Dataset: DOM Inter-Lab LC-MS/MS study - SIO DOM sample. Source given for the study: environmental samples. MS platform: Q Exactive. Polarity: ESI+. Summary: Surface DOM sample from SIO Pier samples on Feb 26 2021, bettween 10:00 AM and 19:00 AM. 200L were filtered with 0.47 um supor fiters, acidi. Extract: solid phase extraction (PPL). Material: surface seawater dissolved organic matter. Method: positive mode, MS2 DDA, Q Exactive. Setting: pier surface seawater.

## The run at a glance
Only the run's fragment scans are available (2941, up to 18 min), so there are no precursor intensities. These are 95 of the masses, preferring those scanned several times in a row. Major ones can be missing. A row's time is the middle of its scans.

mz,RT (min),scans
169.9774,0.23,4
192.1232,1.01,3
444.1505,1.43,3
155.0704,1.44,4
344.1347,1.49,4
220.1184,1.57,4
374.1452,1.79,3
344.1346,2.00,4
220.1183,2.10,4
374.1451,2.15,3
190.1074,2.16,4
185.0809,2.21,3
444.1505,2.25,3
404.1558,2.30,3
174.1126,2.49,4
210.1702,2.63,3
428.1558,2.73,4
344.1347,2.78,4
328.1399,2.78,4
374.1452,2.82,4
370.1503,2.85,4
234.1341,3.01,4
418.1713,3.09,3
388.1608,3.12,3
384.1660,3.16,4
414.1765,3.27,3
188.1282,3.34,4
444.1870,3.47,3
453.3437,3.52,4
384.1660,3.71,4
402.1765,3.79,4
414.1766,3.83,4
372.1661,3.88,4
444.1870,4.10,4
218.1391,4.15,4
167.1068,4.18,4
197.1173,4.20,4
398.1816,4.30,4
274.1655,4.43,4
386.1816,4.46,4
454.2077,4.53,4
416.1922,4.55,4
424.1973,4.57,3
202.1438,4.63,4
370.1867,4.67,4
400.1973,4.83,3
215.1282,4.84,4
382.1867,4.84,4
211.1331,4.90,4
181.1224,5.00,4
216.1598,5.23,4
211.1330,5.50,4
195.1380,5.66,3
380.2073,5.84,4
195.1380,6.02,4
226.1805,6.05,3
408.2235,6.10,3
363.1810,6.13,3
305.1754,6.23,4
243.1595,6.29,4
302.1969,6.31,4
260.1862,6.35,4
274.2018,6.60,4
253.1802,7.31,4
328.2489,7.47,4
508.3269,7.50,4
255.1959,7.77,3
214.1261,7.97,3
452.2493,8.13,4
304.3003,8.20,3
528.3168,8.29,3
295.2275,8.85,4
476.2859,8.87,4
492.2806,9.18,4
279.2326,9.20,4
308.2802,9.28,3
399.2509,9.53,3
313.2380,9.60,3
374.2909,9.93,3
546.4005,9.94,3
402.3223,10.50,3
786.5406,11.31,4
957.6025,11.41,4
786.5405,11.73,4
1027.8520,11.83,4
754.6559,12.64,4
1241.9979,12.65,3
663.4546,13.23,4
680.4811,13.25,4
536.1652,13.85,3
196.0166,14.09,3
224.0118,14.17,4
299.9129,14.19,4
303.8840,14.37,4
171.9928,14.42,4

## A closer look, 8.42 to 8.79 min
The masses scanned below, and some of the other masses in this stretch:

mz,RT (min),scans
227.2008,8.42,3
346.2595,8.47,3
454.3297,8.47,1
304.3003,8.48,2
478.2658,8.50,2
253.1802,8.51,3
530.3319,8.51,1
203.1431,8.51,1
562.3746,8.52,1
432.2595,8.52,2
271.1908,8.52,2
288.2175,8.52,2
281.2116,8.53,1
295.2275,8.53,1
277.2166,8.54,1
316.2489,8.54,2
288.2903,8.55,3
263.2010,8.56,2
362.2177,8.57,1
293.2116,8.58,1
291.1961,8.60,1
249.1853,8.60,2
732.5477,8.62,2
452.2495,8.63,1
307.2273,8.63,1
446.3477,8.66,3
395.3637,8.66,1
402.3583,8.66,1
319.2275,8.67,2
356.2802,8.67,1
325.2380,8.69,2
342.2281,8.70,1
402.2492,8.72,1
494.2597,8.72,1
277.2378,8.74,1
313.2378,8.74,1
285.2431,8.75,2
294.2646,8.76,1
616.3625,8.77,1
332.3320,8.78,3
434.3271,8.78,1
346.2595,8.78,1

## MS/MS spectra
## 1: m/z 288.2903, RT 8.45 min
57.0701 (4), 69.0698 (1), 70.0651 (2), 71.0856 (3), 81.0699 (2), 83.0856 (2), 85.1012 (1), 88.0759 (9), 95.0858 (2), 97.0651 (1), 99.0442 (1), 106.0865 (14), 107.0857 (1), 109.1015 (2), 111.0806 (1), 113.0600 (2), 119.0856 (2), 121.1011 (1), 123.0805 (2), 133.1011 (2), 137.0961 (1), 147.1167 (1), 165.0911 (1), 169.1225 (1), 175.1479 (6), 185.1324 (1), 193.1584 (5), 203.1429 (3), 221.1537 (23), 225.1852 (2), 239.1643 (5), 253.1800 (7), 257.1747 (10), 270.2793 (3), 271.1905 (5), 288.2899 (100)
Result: Composition C17H38NO2+; not identified further.

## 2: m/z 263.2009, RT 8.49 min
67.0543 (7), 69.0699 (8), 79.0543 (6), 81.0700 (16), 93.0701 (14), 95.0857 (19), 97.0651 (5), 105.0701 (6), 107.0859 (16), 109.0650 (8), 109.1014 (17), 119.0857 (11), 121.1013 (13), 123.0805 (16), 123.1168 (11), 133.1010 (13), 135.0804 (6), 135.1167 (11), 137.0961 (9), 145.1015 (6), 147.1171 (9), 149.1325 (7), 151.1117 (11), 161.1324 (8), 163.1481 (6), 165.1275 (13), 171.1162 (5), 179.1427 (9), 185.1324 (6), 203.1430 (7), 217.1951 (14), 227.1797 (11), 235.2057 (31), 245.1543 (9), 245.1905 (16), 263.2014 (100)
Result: Composition C17H27O2+; not identified further. Confidence 1.00.
Assigned peaks:
263.2014: C17H27O2+ precursor
245.1905: C17H25O+ (loss of H2O)
235.2057: C16H27O+ (loss of CO)
227.1797: C17H23+ (loss of 2 H2O)
217.1951: C16H25+ (loss of CH2O2)
203.1430: C14H19O+ (loss of C3H8O)
185.1324: C14H17+
179.1427: C12H19O+ (loss of C5H8O)
165.1275: C11H17O+ (loss of C6H10O)
163.1481: C12H19+
161.1324: C12H17+
151.1117: C10H15O+
149.1325: C11H17+
147.1171: C11H15+
145.1015: C11H13+
137.0961: C9H13O+
135.1167: C10H15+
135.0804: C9H11O+
133.1010: C10H13+
123.1168: C9H15+
119.0857: C9H11+
109.1014: C8H13+
109.0650: C7H9O+
107.0859: C8H11+
105.0701: C8H9+
97.0651: C6H9O+
95.0857: C7H11+
93.0701: C7H9+
81.0700: C6H9+
79.0543: C6H7+
69.0699: C5H9+
67.0543: C5H7+

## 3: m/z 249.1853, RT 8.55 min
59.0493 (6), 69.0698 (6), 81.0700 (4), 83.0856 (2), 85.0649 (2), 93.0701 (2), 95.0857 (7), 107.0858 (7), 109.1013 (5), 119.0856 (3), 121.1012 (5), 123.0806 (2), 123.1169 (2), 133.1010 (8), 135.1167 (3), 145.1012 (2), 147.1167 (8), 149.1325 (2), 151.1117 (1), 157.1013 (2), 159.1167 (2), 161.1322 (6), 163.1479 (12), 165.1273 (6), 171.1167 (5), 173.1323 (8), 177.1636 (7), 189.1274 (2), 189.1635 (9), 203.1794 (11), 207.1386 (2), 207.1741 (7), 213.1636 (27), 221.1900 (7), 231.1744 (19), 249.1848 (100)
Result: Composition C16H25O2+; not identified further. Confidence 1.00.
Assigned peaks:
249.1848: C16H25O2+ precursor
231.1744: C16H23O+ (loss of H2O)
221.1900: C15H25O+ (loss of CO)
213.1636: C16H21+ (loss of 2 H2O)
207.1741: C14H23O+ (loss of C2H2O)
207.1386: C13H19O2+ (loss of C3H6)
203.1794: C15H23+ (loss of CH2O2)
189.1635: C14H21+ (loss of C2H4O2)
189.1274: C13H17O+ (loss of C3H8O)
177.1636: C13H21+ (loss of C3H4O2)
173.1323: C13H17+ (loss of C3H8O2)
171.1167: C13H15+
165.1273: C11H17O+ (loss of C5H8O)
163.1479: C12H19+ (loss of C4H6O2)
161.1322: C12H17+ (loss of C4H8O2)
159.1167: C12H15+ (loss of C4H10O2)
151.1117: C10H15O+ (loss of C6H10O)
149.1325: C11H17+
147.1167: C11H15+
145.1012: C11H13+
135.1167: C10H15+
133.1010: C10H13+
123.1169: C9H15+
119.0856: C9H11+
109.1013: C8H13+
107.0858: C8H11+
95.0857: C7H11+
93.0701: C7H9+
85.0649: C5H9O+
83.0856: C6H11+
81.0700: C6H9+
69.0698: C5H9+
59.0493: C3H7O+

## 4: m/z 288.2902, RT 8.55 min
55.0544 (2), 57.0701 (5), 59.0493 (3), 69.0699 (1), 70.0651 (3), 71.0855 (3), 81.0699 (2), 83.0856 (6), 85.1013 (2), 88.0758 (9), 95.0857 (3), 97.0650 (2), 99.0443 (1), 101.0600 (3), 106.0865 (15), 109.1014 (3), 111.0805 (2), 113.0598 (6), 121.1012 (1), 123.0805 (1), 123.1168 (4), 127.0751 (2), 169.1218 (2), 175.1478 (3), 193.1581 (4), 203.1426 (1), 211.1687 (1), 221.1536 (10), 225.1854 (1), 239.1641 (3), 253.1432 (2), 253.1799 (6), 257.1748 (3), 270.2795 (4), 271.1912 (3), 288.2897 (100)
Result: Composition C17H38NO2+; not identified further. Confidence 0.96.
Assigned peaks:
288.2897: C17H38NO2+ precursor
270.2795: C17H36NO+ (loss of H2O)
123.1168: C9H15+
111.0805: C7H11O+
109.1014: C8H13+
106.0865: C4H12NO2+
101.0600: C5H9O2+
97.0650: C6H9O+
95.0857: C7H11+
88.0758: C4H10NO+
85.1013: C6H13+
83.0856: C6H11+
81.0699: C6H9+
71.0855: C5H11+
70.0651: C4H8N+
69.0699: C5H9+
59.0493: C3H7O+
57.0701: C4H9+
55.0544: C4H7+

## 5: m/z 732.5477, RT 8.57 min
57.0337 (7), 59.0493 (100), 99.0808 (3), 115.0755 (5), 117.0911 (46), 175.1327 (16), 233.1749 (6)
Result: Best structure, with high confidence: PPG (12), CC(O)COC(C)COC(C)COC(C)COC(C)COC(C)COC(C)COC(C)COC(C)COC(C)COC(C)COC(C)CO (C36H74O13, [M+NH4]+). Confidence 0.95.
Ranked candidates for C36H74O13 [M+NH4]+:
0.95 PPG (12), CC(O)COC(C)COC(C)COC(C)COC(C)COC(C)COC(C)COC(C)COC(C)COC(C)COC(C)COC(C)CO
0.05 none of these
Assigned peaks:
233.1749: C12H25O4+
175.1327: C9H19O3+
117.0911: C6H13O2+
115.0755: C6H11O2+
59.0493: C3H7O+
57.0337: C3H5O+

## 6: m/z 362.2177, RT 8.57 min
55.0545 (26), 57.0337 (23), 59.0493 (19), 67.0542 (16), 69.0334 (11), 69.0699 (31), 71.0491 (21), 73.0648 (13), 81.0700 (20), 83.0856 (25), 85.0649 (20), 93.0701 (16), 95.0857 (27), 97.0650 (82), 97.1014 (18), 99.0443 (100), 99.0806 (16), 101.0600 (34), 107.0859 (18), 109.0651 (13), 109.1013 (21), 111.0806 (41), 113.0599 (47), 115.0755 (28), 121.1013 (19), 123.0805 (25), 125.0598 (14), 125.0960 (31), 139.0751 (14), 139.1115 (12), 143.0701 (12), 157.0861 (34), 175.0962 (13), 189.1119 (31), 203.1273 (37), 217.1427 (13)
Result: Ion C17H32NO7+, likely [M+NH4]+ of C17H28O7; structure open. Confidence 0.84.
Assigned peaks:
217.1427: C11H21O4+
203.1273: C10H19O4+
189.1119: C9H17O4+
175.0962: C8H15O4+
157.0861: C8H13O3+
143.0701: C7H11O3+
139.1115: C9H15O+
139.0751: C8H11O2+
125.0960: C8H13O+
125.0598: C7H9O2+
115.0755: C6H11O2+
113.0599: C6H9O2+
111.0806: C7H11O+
109.1013: C8H13+
109.0651: C7H9O+
107.0859: C8H11+
101.0600: C5H9O2+
99.0806: C6H11O+
99.0443: C5H7O2+
97.1014: C7H13+
97.0650: C6H9O+
95.0857: C7H11+
93.0701: C7H9+
85.0649: C5H9O+
83.0856: C6H11+
81.0700: C6H9+
73.0648: C4H9O+
71.0491: C4H7O+
69.0699: C5H9+
69.0334: C4H5O+
67.0542: C5H7+
59.0493: C3H7O+
57.0337: C3H5O+
55.0545: C4H7+

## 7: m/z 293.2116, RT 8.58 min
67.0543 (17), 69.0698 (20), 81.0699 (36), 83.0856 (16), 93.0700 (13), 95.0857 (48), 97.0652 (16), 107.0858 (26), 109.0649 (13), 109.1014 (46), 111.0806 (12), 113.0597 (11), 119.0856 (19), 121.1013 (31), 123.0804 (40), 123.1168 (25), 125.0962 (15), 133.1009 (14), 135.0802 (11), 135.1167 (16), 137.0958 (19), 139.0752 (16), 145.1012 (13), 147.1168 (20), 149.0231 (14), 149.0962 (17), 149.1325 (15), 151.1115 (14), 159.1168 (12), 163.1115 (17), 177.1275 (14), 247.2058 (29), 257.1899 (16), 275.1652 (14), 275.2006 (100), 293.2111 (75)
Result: Composition C18H29O3+; not identified further. Confidence 0.99.
Assigned peaks:
293.2111: C18H29O3+ precursor
275.2006: C18H27O2+ (loss of H2O)
257.1899: C18H25O+ (loss of 2 H2O)
247.2058: C17H27O+ (loss of CH2O2)
177.1275: C12H17O+
163.1115: C11H15O+
159.1168: C12H15+
151.1115: C10H15O+
149.1325: C11H17+
149.0962: C10H13O+
147.1168: C11H15+
145.1012: C11H13+
139.0752: C8H11O2+
137.0958: C9H13O+
135.1167: C10H15+
135.0802: C9H11O+
133.1009: C10H13+
125.0962: C8H13O+
123.1168: C9H15+
119.0856: C9H11+
113.0597: C6H9O2+
111.0806: C7H11O+
109.1014: C8H13+
109.0649: C7H9O+
107.0858: C8H11+
97.0652: C6H9O+
95.0857: C7H11+
93.0700: C7H9+
83.0856: C6H11+
81.0699: C6H9+
69.0698: C5H9+
67.0543: C5H7+

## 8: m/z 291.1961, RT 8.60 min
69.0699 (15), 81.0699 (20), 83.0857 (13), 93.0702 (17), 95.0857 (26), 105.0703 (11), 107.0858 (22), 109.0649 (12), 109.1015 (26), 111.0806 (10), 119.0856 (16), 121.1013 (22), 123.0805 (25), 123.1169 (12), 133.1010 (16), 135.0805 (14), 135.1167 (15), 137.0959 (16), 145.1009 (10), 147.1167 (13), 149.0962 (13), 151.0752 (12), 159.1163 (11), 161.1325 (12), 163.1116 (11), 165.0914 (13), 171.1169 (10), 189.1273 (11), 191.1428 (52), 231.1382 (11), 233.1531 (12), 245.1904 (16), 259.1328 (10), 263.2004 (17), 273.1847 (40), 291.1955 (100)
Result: Composition C18H27O3+; not identified further. Confidence 0.99.
Assigned peaks:
291.1955: C18H27O3+ precursor
273.1847: C18H25O2+ (loss of H2O)
263.2004: C17H27O2+ (loss of CO)
245.1904: C17H25O+ (loss of CH2O2)
233.1531: C15H21O2+ (loss of C3H6O)
231.1382: C15H19O2+ (loss of C3H8O)
191.1428: C13H19O+
189.1273: C13H17O+
171.1169: C13H15+
165.0914: C10H13O2+
163.1116: C11H15O+
161.1325: C12H17+
159.1163: C12H15+
151.0752: C9H11O2+
149.0962: C10H13O+
147.1167: C11H15+
145.1009: C11H13+
137.0959: C9H13O+
135.1167: C10H15+
135.0805: C9H11O+
133.1010: C10H13+
123.1169: C9H15+
119.0856: C9H11+
111.0806: C7H11O+
109.1015: C8H13+
109.0649: C7H9O+
107.0858: C8H11+
105.0703: C8H9+
95.0857: C7H11+
93.0702: C7H9+
83.0857: C6H11+
81.0699: C6H9+
69.0699: C5H9+

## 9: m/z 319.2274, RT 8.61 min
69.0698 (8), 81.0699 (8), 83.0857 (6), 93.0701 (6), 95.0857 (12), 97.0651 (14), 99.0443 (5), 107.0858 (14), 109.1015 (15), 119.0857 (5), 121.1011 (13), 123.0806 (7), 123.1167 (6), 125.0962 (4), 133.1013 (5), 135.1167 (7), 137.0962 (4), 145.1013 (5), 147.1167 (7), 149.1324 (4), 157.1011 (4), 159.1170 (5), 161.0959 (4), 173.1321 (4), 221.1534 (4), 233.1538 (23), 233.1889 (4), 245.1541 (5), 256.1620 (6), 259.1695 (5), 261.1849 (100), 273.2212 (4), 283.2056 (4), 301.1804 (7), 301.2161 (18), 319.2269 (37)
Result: Composition C20H31O3+; not identified further. Confidence 1.00.
Assigned peaks:
319.2269: C20H31O3+ precursor
301.2161: C20H29O2+ (loss of H2O)
283.2056: C20H27O+ (loss of 2 H2O)
261.1849: C17H25O2+ (loss of C3H6O)
259.1695: C17H23O2+ (loss of C3H8O)
245.1541: C16H21O2+ (loss of C4H10O)
233.1538: C15H21O2+ (loss of C5H10O)
159.1170: C12H15+
157.1011: C12H13+
149.1324: C11H17+
147.1167: C11H15+
145.1013: C11H13+
137.0962: C9H13O+
135.1167: C10H15+
133.1013: C10H13+
123.1167: C9H15+
119.0857: C9H11+
109.1015: C8H13+
107.0858: C8H11+
99.0443: C5H7O2+
97.0651: C6H9O+
95.0857: C7H11+
93.0701: C7H9+
83.0857: C6H11+
81.0699: C6H9+
69.0698: C5H9+

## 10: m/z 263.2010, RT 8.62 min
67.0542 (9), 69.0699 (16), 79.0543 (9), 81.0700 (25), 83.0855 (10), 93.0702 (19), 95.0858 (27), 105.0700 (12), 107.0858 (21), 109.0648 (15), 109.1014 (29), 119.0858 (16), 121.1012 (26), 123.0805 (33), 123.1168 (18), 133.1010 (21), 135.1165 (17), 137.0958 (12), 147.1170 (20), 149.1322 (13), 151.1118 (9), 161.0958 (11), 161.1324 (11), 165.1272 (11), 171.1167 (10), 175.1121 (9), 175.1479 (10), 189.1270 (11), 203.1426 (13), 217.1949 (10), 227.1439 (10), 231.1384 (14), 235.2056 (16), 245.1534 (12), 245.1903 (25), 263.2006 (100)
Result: Composition C17H27O2+; not identified further. Confidence 1.00.
Assigned peaks:
263.2006: C17H27O2+ precursor
245.1903: C17H25O+ (loss of H2O)
235.2056: C16H27O+ (loss of CO)
217.1949: C16H25+ (loss of CH2O2)
203.1426: C14H19O+ (loss of C3H8O)
189.1270: C13H17O+ (loss of C4H10O)
175.1479: C13H19+ (loss of C4H8O2)
175.1121: C12H15O+ (loss of C5H12O)
165.1272: C11H17O+ (loss of C6H10O)
161.1324: C12H17+
161.0958: C11H13O+
151.1118: C10H15O+
149.1322: C11H17+
147.1170: C11H15+
137.0958: C9H13O+
135.1165: C10H15+
133.1010: C10H13+
123.1168: C9H15+
119.0858: C9H11+
109.1014: C8H13+
109.0648: C7H9O+
107.0858: C8H11+
105.0700: C8H9+
95.0858: C7H11+
93.0702: C7H9+
83.0855: C6H11+
81.0700: C6H9+
79.0543: C6H7+
69.0699: C5H9+
67.0542: C5H7+

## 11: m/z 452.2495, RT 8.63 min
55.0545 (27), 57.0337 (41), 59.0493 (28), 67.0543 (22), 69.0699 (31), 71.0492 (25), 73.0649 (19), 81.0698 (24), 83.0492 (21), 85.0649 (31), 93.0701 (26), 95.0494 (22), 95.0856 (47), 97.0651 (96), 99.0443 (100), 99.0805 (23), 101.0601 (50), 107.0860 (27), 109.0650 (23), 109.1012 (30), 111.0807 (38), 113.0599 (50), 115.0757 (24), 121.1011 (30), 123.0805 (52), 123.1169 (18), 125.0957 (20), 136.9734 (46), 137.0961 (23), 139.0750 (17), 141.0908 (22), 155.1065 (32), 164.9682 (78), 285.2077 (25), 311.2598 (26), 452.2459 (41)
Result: By mass alone: 155.1065 C9H15O2+, 141.0908 C8H13O2+, 137.0961 C9H13O+, 123.1169 C9H15+, 115.0757 C6H11O2+, 113.0599 C6H9O2+, 111.0807 C7H11O+, 109.1012 C8H13+, 109.0650 C7H9O+, 107.0860 C8H11+, 101.0601 C5H9O2+, 99.0805 C6H11O+, 99.0443 C5H7O2+, 97.0651 C6H9O+, 95.0856 C7H11+, 95.0494 C6H7O+, 93.0701 C7H9+, 85.0649 C5H9O+, 83.0492 C5H7O+, 81.0698 C6H9+, 73.0649 C4H9O+, 71.0492 C4H7O+, 69.0699 C5H9+, 67.0543 C5H7+, 59.0493 C3H7O+, 57.0337 C3H5O+, 55.0545 C4H7+. No confident formula. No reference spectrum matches.

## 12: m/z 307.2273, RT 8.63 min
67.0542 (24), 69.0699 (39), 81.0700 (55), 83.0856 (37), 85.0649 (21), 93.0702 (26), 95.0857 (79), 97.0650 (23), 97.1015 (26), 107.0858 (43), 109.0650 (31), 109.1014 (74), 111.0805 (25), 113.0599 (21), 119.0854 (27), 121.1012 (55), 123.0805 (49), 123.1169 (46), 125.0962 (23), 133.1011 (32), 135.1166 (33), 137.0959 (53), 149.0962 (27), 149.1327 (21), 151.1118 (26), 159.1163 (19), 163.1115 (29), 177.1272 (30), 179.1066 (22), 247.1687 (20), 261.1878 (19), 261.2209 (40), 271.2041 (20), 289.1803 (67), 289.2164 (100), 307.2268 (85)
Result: Composition C19H31O3+; not identified further. Confidence 0.99.
Assigned peaks:
307.2268: C19H31O3+ precursor
289.2164: C19H29O2+ (loss of H2O)
261.2209: C18H29O+ (loss of CH2O2)
247.1687: C16H23O2+ (loss of C3H8O)
179.1066: C11H15O2+
177.1272: C12H17O+
163.1115: C11H15O+
159.1163: C12H15+
151.1118: C10H15O+
149.1327: C11H17+
149.0962: C10H13O+
137.0959: C9H13O+
135.1166: C10H15+
133.1011: C10H13+
125.0962: C8H13O+
123.1169: C9H15+
119.0854: C9H11+
113.0599: C6H9O2+
111.0805: C7H11O+
109.1014: C8H13+
109.0650: C7H9O+
107.0858: C8H11+
97.1015: C7H13+
97.0650: C6H9O+
95.0857: C7H11+
93.0702: C7H9+
85.0649: C5H9O+
83.0856: C6H11+
81.0700: C6H9+
69.0699: C5H9+
67.0542: C5H7+

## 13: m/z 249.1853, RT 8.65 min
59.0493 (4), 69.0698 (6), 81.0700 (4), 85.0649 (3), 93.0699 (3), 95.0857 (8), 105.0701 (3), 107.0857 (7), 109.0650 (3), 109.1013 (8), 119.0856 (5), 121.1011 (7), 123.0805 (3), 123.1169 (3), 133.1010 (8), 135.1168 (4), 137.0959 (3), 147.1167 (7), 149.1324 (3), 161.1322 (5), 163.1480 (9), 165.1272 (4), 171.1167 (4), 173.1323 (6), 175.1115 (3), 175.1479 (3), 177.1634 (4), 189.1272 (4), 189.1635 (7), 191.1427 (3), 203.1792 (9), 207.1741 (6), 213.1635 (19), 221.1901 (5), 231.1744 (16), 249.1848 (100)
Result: Composition C16H25O2+; not identified further. Confidence 1.00.
Assigned peaks:
249.1848: C16H25O2+ precursor
231.1744: C16H23O+ (loss of H2O)
221.1901: C15H25O+ (loss of CO)
213.1635: C16H21+ (loss of 2 H2O)
207.1741: C14H23O+ (loss of C2H2O)
203.1792: C15H23+ (loss of CH2O2)
191.1427: C13H19O+ (loss of C3H6O)
189.1635: C14H21+ (loss of C2H4O2)
189.1272: C13H17O+ (loss of C3H8O)
177.1634: C13H21+ (loss of C3H4O2)
175.1479: C13H19+ (loss of C3H6O2)
175.1115: C12H15O+ (loss of C4H10O)
173.1323: C13H17+ (loss of C3H8O2)
171.1167: C13H15+
165.1272: C11H17O+ (loss of C5H8O)
163.1480: C12H19+ (loss of C4H6O2)
161.1322: C12H17+ (loss of C4H8O2)
149.1324: C11H17+
147.1167: C11H15+
137.0959: C9H13O+
135.1168: C10H15+
133.1010: C10H13+
123.1169: C9H15+
119.0856: C9H11+
109.1013: C8H13+
109.0650: C7H9O+
107.0857: C8H11+
105.0701: C8H9+
95.0857: C7H11+
93.0699: C7H9+
85.0649: C5H9O+
81.0700: C6H9+
69.0698: C5H9+
59.0493: C3H7O+

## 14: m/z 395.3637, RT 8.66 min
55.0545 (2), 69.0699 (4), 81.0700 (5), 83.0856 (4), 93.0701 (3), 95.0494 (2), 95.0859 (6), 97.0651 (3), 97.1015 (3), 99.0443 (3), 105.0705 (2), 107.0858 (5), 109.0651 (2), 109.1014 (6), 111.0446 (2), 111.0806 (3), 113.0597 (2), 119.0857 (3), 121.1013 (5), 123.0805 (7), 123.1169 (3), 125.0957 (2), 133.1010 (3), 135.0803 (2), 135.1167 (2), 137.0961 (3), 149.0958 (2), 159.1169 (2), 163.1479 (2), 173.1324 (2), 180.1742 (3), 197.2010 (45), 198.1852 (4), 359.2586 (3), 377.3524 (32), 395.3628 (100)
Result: Tentative composition C24H47N2O2+. Confidence 0.87.
Assigned peaks:
395.3628: C24H47N2O2+ precursor
377.3524: C24H45N2O+ (loss of H2O)
198.1852: C12H24NO+
197.2010: C12H25N2+
180.1742: C12H22N+
173.1324: C13H17+
163.1479: C12H19+
159.1169: C12H15+
149.0958: C10H13O+
137.0961: C9H13O+
135.1167: C10H15+
135.0803: C9H11O+
133.1010: C10H13+
125.0957: C8H13O+
123.1169: C9H15+
119.0857: C9H11+
113.0597: C6H9O2+
111.0806: C7H11O+
111.0446: C6H7O2+
109.1014: C8H13+
109.0651: C7H9O+
107.0858: C8H11+
105.0705: C8H9+
99.0443: C5H7O2+
97.1015: C7H13+
97.0651: C6H9O+
95.0859: C7H11+
95.0494: C6H7O+
93.0701: C7H9+
83.0856: C6H11+
81.0700: C6H9+
69.0699: C5H9+
55.0545: C4H7+

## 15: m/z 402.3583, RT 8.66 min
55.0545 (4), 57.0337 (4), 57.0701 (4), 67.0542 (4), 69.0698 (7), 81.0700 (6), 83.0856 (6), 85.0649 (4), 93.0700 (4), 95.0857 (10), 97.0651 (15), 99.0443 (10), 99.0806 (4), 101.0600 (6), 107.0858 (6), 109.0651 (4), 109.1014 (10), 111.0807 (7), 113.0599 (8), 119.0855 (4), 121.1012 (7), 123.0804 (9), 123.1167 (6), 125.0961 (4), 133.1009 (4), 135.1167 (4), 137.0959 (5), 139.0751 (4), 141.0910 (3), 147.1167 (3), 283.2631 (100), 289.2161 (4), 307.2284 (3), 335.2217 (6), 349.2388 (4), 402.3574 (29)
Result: Tentative composition C23H48NO4+. Confidence 0.60.
Assigned peaks:
402.3574: C23H48NO4+ precursor
283.2631: C18H35O2+
137.0959: C9H13O+
135.1167: C10H15+
123.1167: C9H15+
113.0599: C6H9O2+
111.0807: C7H11O+
109.1014: C8H13+
109.0651: C7H9O+
107.0858: C8H11+
101.0600: C5H9O2+
99.0443: C5H7O2+
97.0651: C6H9O+
95.0857: C7H11+
93.0700: C7H9+
85.0649: C5H9O+
83.0856: C6H11+
81.0700: C6H9+
69.0698: C5H9+

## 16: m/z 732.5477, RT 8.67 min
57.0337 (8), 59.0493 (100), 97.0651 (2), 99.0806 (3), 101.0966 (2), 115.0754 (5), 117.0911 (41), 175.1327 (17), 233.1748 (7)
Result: Best structure, with high confidence: PPG (12), CC(O)COC(C)COC(C)COC(C)COC(C)COC(C)COC(C)COC(C)COC(C)COC(C)COC(C)COC(C)CO (C36H74O13, [M+NH4]+). Confidence 0.95.
Ranked candidates for C36H74O13 [M+NH4]+:
0.95 PPG (12), CC(O)COC(C)COC(C)COC(C)COC(C)COC(C)COC(C)COC(C)COC(C)COC(C)COC(C)COC(C)CO
0.05 none of these
Assigned peaks:
233.1748: C12H25O4+
175.1327: C9H19O3+
117.0911: C6H13O2+
115.0754: C6H11O2+
59.0493: C3H7O+
57.0337: C3H5O+

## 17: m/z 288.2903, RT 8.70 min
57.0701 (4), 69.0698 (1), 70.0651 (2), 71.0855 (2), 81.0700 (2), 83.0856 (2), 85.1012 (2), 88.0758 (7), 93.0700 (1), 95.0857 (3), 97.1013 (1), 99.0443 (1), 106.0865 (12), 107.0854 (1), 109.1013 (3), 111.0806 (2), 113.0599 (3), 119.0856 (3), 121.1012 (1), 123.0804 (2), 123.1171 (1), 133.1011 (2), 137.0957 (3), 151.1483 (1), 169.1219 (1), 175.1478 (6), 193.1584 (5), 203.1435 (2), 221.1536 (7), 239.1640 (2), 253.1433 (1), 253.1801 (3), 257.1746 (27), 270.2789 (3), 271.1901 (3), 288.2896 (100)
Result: Composition C17H38NO2+; not identified further.

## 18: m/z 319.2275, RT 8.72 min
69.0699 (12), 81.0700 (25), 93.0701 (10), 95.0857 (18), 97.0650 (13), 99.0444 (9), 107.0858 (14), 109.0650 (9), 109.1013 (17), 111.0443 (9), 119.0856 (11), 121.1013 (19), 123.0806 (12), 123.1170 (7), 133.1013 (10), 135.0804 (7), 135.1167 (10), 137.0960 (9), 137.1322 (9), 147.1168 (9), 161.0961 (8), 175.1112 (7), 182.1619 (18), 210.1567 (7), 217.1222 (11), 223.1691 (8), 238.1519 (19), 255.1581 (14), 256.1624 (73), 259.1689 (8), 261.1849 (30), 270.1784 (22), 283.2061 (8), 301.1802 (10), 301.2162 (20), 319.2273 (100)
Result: Tentative composition C20H31O3+. Confidence 0.84.
Assigned peaks:
319.2273: C20H31O3+ precursor
301.2162: C20H29O2+ (loss of H2O)
283.2061: C20H27O+ (loss of 2 H2O)
261.1849: C17H25O2+ (loss of C3H6O)
259.1689: C17H23O2+ (loss of C3H8O)
223.1691: C14H23O2+ (loss of C6H8O)
217.1222: C14H17O2+
175.1112: C12H15O+
161.0961: C11H13O+
147.1168: C11H15+
137.1322: C10H17+
137.0960: C9H13O+
135.1167: C10H15+
135.0804: C9H11O+
133.1013: C10H13+
123.1170: C9H15+
119.0856: C9H11+
111.0443: C6H7O2+
109.1013: C8H13+
109.0650: C7H9O+
107.0858: C8H11+
99.0444: C5H7O2+
97.0650: C6H9O+
95.0857: C7H11+
93.0701: C7H9+
81.0700: C6H9+
69.0699: C5H9+

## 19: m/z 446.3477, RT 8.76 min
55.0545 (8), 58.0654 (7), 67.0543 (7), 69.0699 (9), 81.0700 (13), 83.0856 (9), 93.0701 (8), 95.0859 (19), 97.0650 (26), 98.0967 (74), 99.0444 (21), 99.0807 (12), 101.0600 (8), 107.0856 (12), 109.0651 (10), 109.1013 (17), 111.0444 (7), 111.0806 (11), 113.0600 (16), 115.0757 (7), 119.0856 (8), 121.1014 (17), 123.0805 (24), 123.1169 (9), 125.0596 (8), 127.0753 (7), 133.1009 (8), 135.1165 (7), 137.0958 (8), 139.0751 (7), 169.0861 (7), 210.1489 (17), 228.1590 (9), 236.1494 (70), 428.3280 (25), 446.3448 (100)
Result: Level 3: LDGTS 14:0 | C24H47NO6 | [M+H]+.
Assigned peaks:
446.3448: C24H48NO6+ precursor
236.1494: C10H22NO5+
228.1590: C12H22NO3+
210.1489: C12H20NO2+
169.0861: C9H13O3+
139.0751: C8H11O2+
137.0958: C9H13O+
135.1165: C10H15+
133.1009: C10H13+
127.0753: C7H11O2+
125.0596: C7H9O2+
123.1169: C9H15+
119.0856: C9H11+
115.0757: C6H11O2+
113.0600: C6H9O2+
111.0806: C7H11O+
111.0444: C6H7O2+
109.1013: C8H13+
109.0651: C7H9O+
107.0856: C8H11+
101.0600: C5H9O2+
99.0807: C6H11O+
99.0444: C5H7O2+
98.0967: C6H12N+
97.0650: C6H9O+
95.0859: C7H11+
93.0701: C7H9+
83.0856: C6H11+
81.0700: C6H9+
69.0699: C5H9+
67.0543: C5H7+
58.0654: C3H8N+
55.0545: C4H7+

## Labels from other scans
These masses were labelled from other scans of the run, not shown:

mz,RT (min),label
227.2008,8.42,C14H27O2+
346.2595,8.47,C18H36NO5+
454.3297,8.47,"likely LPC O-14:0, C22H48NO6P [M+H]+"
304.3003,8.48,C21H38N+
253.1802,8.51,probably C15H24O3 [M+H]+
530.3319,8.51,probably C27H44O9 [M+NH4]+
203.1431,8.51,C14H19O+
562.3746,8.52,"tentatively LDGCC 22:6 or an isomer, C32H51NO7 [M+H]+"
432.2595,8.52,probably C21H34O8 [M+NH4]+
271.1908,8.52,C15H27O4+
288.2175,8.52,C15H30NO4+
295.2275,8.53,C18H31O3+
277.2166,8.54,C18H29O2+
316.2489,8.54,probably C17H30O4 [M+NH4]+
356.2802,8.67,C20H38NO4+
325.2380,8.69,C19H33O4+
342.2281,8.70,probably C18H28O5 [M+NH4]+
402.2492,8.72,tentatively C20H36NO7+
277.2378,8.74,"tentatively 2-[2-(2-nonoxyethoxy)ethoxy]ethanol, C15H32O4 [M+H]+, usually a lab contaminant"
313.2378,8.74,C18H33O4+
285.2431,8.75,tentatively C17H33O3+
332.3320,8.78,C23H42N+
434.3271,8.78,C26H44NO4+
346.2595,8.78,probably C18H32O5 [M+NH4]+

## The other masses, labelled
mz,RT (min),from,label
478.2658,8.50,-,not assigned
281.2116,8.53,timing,probably [M+H-H2O]+ of the molecule that gives 316.2489 (C17H30O4)
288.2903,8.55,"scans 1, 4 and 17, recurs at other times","probably C17H38NO2+ (perhaps background, or a peak's tail)"
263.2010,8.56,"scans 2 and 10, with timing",probably [M+H-2H2O]+ of the molecule that gives 316.2489 (C17H30O4)
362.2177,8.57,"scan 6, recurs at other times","probably C17H28O7 [M+NH4]+ (perhaps background, or a peak's tail)"
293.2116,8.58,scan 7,C18H29O3+
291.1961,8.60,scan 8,C18H27O3+
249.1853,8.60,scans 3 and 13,C16H25O2+
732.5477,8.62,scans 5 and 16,"PPG (12), C36H74O13 [M+NH4]+, usually a lab contaminant"
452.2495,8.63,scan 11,not assigned
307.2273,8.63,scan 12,C19H31O3+
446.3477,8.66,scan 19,"LDGTS 14:0, C24H47NO6 [M+H]+"
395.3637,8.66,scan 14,tentatively C24H47N2O2+
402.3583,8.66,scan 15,tentatively C23H48NO4+
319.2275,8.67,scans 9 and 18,C20H31O3+
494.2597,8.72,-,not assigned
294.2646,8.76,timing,"probably [M+NH4]+ of the molecule that gives 277.2378 (tentatively 2-[2-(2-nonoxyethoxy)ethoxy]ethanol), usually a lab contaminant"
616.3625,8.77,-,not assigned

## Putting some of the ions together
- At 8.54 min, 3 masses probably come from one molecule, C17H30O4: 316.2489 [M+NH4]+, 281.2116 [M+H-H2O]+ and 263.2010 [M+H-2H2O]+.
- At 8.74 min, 2 masses probably come from one molecule, tentatively 2-[2-(2-nonoxyethoxy)ethoxy]ethanol (C15H32O4), usually a lab contaminant: 277.2378 [M+H]+ and 294.2646 [M+NH4]+.